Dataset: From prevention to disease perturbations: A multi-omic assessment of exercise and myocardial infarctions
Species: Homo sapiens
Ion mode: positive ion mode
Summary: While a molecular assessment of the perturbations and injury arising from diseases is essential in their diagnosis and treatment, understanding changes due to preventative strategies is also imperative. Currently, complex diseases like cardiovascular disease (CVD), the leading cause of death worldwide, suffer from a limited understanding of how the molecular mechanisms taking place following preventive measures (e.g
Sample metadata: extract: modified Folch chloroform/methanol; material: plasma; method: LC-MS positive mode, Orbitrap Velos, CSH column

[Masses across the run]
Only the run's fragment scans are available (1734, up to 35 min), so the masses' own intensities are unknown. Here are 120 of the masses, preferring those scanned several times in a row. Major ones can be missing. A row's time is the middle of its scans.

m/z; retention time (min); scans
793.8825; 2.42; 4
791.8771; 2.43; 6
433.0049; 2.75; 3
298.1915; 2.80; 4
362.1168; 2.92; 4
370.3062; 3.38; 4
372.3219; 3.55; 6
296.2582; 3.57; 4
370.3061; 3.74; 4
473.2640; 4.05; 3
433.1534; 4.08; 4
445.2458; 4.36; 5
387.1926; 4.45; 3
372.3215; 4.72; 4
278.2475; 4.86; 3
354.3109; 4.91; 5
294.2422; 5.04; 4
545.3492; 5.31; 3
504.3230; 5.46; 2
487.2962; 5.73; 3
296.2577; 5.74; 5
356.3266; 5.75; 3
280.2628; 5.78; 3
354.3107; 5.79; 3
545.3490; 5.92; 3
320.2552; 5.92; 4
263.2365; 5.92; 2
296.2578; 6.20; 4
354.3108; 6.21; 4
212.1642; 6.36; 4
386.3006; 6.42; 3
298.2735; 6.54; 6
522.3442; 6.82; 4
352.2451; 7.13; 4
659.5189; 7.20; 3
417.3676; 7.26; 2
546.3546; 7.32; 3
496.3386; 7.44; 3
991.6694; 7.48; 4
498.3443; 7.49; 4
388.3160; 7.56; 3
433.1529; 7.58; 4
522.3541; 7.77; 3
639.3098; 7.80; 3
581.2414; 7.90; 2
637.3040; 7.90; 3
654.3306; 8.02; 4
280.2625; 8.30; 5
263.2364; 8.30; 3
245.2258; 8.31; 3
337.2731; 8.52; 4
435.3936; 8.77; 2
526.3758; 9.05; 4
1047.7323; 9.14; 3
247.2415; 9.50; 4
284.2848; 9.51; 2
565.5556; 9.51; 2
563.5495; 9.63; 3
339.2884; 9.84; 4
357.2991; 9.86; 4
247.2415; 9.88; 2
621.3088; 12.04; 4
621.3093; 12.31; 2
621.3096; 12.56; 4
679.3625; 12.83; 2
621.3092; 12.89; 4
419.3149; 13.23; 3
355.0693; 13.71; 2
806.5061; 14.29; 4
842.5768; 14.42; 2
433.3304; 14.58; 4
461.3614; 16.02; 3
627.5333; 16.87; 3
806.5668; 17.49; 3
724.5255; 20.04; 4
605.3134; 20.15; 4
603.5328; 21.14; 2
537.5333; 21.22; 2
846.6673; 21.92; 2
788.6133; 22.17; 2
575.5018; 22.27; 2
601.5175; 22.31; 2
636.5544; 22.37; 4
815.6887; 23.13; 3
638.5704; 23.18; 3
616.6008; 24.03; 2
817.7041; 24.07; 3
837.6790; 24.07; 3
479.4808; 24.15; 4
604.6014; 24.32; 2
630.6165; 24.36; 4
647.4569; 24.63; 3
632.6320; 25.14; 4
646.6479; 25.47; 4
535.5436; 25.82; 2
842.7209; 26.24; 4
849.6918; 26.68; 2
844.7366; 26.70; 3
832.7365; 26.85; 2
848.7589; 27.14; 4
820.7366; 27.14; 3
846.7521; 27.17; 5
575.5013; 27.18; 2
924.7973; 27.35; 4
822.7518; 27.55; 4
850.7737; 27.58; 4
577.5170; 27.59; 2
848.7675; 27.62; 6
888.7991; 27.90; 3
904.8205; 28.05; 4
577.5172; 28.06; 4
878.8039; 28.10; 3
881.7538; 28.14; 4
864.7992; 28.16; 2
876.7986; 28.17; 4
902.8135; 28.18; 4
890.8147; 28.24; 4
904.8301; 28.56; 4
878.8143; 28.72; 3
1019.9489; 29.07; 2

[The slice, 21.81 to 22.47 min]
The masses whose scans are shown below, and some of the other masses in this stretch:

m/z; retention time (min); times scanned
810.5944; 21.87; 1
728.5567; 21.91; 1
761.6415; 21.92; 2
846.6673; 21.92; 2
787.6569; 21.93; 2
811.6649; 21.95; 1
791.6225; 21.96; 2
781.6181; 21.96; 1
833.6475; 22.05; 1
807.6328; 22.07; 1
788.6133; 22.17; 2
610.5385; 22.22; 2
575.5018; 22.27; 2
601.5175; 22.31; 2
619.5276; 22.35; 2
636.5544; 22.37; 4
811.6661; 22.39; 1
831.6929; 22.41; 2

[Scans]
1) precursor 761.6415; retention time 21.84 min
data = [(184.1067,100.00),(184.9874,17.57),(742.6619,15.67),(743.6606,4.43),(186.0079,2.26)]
Tentative composition C43H88N2O6P+. The selected precursor is its M+2 isotope peak.

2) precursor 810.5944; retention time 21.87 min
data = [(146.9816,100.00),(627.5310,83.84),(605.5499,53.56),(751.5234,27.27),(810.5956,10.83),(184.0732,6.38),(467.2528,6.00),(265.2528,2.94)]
The ion is C44H86NNaO8P+. A better scan would help confirm this. Confidence 0.91.
Annotated peaks: 810.5956 precursor; 751.5234 C41H77NaO8P+ (C3H9N lost); 627.5310 C39H72NaO4+; 467.2528 C23H41NaO6P+; 146.9816 C2H5NaO4P+

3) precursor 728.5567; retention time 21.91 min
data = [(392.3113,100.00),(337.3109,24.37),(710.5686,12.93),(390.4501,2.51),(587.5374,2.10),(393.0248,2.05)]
Tentative composition C41H79NO7P+. A better scan would help confirm this.

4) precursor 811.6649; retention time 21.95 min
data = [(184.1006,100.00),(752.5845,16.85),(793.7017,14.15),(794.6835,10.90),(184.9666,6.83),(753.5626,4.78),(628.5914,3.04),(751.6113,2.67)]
Likely the lipid SM 42:3;O2 (C47H91N2O6P, [M+H]+). A better scan would help confirm this. Confidence 0.75.

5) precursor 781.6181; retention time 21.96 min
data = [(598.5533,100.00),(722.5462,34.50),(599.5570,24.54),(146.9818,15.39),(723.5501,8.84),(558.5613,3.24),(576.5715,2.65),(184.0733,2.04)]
Likely formula C43H87N2O6P ([M+Na]+, ion C43H87N2NaO6P+). Confidence 0.90. Class: Sphingolipids.
Annotated peaks: 722.5462 C40H78NNaO6P+ (C3H9N lost); 146.9818 C2H5NaO4P+

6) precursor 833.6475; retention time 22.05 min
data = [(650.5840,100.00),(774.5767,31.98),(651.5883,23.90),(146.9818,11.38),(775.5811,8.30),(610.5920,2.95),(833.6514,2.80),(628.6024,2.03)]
Likely formula C47H91N2O6P ([M+Na]+, ion C47H91N2NaO6P+). Confidence 1.00. Class: Sphingolipids.
Annotated peaks: 833.6514 precursor; 774.5767 C44H82NNaO6P+ (C3H9N lost); 146.9818 C2H5NaO4P+

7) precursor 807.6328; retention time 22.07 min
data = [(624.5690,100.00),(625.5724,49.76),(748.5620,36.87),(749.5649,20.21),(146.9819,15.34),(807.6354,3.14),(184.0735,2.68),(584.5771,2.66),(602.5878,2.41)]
Lipid SM 40:2;O2 (C45H89N2O6P, [M+Na]+); chains and positions are not fixed. Confidence 0.92.
Annotated peaks: 807.6354 precursor; 748.5620 C42H80NNaO6P+ (C3H9N lost); 146.9819 C2H5NaO4P+

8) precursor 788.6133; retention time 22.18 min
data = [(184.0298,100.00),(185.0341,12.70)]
The ion is C44H87NO8P+. A better scan would help confirm this.

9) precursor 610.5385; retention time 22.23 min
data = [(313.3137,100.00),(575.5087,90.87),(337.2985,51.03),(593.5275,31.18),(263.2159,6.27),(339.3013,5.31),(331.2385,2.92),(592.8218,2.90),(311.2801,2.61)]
Tentative composition C37H72NO5+.

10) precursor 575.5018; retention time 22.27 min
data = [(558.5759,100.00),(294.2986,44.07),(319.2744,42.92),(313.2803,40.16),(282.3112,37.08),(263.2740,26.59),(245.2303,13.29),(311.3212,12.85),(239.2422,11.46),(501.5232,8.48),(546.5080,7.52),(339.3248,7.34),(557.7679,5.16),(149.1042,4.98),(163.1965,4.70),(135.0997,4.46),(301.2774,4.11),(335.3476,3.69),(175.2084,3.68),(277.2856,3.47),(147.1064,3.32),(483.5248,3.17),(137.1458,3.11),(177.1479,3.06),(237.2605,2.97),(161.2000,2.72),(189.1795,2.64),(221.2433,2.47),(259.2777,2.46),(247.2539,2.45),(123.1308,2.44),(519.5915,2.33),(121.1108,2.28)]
Tentative composition C37H67O4+. Some main peaks are unassigned, so the spectrum may be mixed.

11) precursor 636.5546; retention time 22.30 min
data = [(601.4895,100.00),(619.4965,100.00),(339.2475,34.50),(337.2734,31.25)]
Tentative composition C39H74NO5+. Some main peaks are unassigned, so the spectrum may be mixed.

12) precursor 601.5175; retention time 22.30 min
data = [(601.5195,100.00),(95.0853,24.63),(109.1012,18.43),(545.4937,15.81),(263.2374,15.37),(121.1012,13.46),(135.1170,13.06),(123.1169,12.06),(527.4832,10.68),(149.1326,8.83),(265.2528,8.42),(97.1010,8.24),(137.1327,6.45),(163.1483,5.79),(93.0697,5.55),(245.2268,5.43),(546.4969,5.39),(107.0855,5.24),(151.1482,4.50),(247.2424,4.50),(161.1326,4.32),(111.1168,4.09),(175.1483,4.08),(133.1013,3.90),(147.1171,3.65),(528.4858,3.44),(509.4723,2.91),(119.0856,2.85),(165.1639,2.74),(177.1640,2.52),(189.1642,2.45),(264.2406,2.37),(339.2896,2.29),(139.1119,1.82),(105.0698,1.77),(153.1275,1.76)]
Tentative composition C39H69O4+. Confidence 0.85.
Annotated peaks: 601.5195 precursor; 545.4937 C36H65O3+ (C3H4O lost); 527.4832 C36H63O2+ (C3H6O2 lost); 509.4723 C36H61O+ (C3H8O3 lost); 339.2896 C21H39O3+; 265.2528 C18H33O+; 263.2374 C18H31O+; 247.2424 C18H31+; 245.2268 C18H29+; 189.1642 C14H21+; 177.1640 C13H21+; 175.1483 C13H19+; 165.1639 C12H21+; 163.1483 C12H19+; 161.1326 C12H17+; 153.1275 C10H17O+; 151.1482 C11H19+; 149.1326 C11H17+; 147.1171 C11H15+; 139.1119 C9H15O+; 137.1327 C10H17+; 135.1170 C10H15+; 133.1013 C10H13+; 123.1169 C9H15+; 121.1012 C9H13+; 119.0856 C9H11+; 111.1168 C8H15+; 109.1012 C8H13+; 107.0855 C8H11+; 105.0698 C8H9+; 97.1010 C7H13+; 95.0853 C7H11+; 93.0697 C7H9+

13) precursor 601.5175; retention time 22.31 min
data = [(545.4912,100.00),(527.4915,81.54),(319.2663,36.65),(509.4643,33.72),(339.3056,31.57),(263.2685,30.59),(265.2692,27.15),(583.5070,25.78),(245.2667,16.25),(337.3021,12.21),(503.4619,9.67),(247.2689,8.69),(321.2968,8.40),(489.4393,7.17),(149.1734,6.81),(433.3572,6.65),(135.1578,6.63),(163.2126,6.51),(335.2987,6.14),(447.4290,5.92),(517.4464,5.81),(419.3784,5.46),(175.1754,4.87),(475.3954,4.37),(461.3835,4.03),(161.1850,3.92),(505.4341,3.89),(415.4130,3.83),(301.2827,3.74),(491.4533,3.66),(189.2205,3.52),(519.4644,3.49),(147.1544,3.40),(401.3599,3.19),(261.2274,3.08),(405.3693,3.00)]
Tentative composition C39H69O4+.

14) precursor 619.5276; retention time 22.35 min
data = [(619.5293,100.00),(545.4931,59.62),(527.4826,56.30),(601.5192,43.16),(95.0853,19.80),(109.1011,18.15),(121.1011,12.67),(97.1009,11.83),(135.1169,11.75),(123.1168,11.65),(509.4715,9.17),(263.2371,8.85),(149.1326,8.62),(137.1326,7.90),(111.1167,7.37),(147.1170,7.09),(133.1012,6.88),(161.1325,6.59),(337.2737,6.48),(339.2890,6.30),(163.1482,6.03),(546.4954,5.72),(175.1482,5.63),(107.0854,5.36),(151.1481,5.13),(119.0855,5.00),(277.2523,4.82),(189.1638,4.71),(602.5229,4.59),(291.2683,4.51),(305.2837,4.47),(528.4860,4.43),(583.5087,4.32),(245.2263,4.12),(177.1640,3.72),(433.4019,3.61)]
Likely formula C39H70O5 ([M+H]+, ion C39H71O5+). Confidence 0.85.
Annotated peaks: 619.5293 precursor; 601.5192 C39H69O4+ (H2O lost); 583.5087 C39H67O3+ (2 H2O lost); 545.4931 C36H65O3+ (C3H6O2 lost); 527.4826 C36H63O2+ (C3H8O3 lost); 509.4715 C36H61O+; 433.4019 C29H53O2+; 339.2890 C21H39O3+; 337.2737 C21H37O3+; 305.2837 C21H37O+; 291.2683 C20H35O+; 277.2523 C19H33O+; 263.2371 C18H31O+; 245.2263 C18H29+; 189.1638 C14H21+; 177.1640 C13H21+; 175.1482 C13H19+; 163.1482 C12H19+; 161.1325 C12H17+; 151.1481 C11H19+; 149.1326 C11H17+; 147.1170 C11H15+; 137.1326 C10H17+; 135.1169 C10H15+; 133.1012 C10H13+; 123.1168 C9H15+; 121.1011 C9H13+; 119.0855 C9H11+; 111.1167 C8H15+; 109.1011 C8H13+; 107.0854 C8H11+; 97.1009 C7H13+; 95.0853 C7H11+

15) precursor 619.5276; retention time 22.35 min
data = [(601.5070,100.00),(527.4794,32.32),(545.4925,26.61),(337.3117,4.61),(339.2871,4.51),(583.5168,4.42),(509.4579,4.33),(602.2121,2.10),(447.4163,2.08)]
The ion is C39H71O5+. A better scan would help confirm this. Some main peaks are unassigned, so the spectrum may be mixed.

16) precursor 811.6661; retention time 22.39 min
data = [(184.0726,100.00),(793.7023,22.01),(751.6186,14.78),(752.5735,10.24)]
Level 3: SM 42:3;O2 | C47H91N2O6P | [M+H]+.
Annotated peaks: 184.0726 C5H15NO4P+

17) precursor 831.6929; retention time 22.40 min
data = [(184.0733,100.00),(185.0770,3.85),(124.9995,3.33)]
Likely formula C47H95N2O7P ([M+H]+, ion C47H96N2O7P+). Confidence 0.85.
Annotated peaks: 184.0733 C5H15NO4P+

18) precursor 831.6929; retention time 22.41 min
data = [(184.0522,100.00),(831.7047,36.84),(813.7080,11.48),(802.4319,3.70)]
Likely formula C47H95N2O7P ([M+H]+, ion C47H96N2O7P+). A better scan would help confirm this. Confidence 0.79.

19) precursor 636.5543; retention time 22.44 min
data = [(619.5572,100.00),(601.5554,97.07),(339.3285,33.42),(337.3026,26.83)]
Elutes with scan 14, and together they fit one molecule, C39H70O5, as [M+H]+ there and [M+NH4]+ here. The ion is then C39H74NO5+.

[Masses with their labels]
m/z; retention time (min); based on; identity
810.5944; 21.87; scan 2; probably C44H86NNaO8P+
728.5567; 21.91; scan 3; tentatively C41H79NO7P+
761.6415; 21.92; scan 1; perhaps an isotope peak of C43H88N2O6P+
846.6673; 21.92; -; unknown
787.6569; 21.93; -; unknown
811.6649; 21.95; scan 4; likely SM 42:3;O2, C47H91N2O6P [M+H]+
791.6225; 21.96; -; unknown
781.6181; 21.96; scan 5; probably C43H87N2O6P [M+Na]+
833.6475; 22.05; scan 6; probably C47H91N2O6P [M+Na]+
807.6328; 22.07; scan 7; SM 40:2;O2, C45H89N2O6P [M+Na]+
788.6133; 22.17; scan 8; probably C44H87NO8P+
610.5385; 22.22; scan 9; tentatively C37H72NO5+
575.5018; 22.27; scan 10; tentatively C37H67O4+ (the spectrum may be mixed)
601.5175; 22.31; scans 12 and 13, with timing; probably [M+H-H2O]+ of the molecule that gives 619.5276 (C39H70O5)
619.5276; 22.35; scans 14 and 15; probably C39H70O5 [M+H]+
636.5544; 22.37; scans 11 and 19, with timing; probably [M+NH4]+ of the molecule that gives 619.5276 (C39H70O5)
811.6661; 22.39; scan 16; SM 42:3;O2, C47H91N2O6P [M+H]+
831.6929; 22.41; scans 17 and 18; probably C47H95N2O7P [M+H]+

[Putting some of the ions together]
- At 22.35 min, 3 masses probably come from one molecule, C39H70O5: 619.5276 [M+H]+, 636.5544 [M+NH4]+ and 601.5175 [M+H-H2O]+.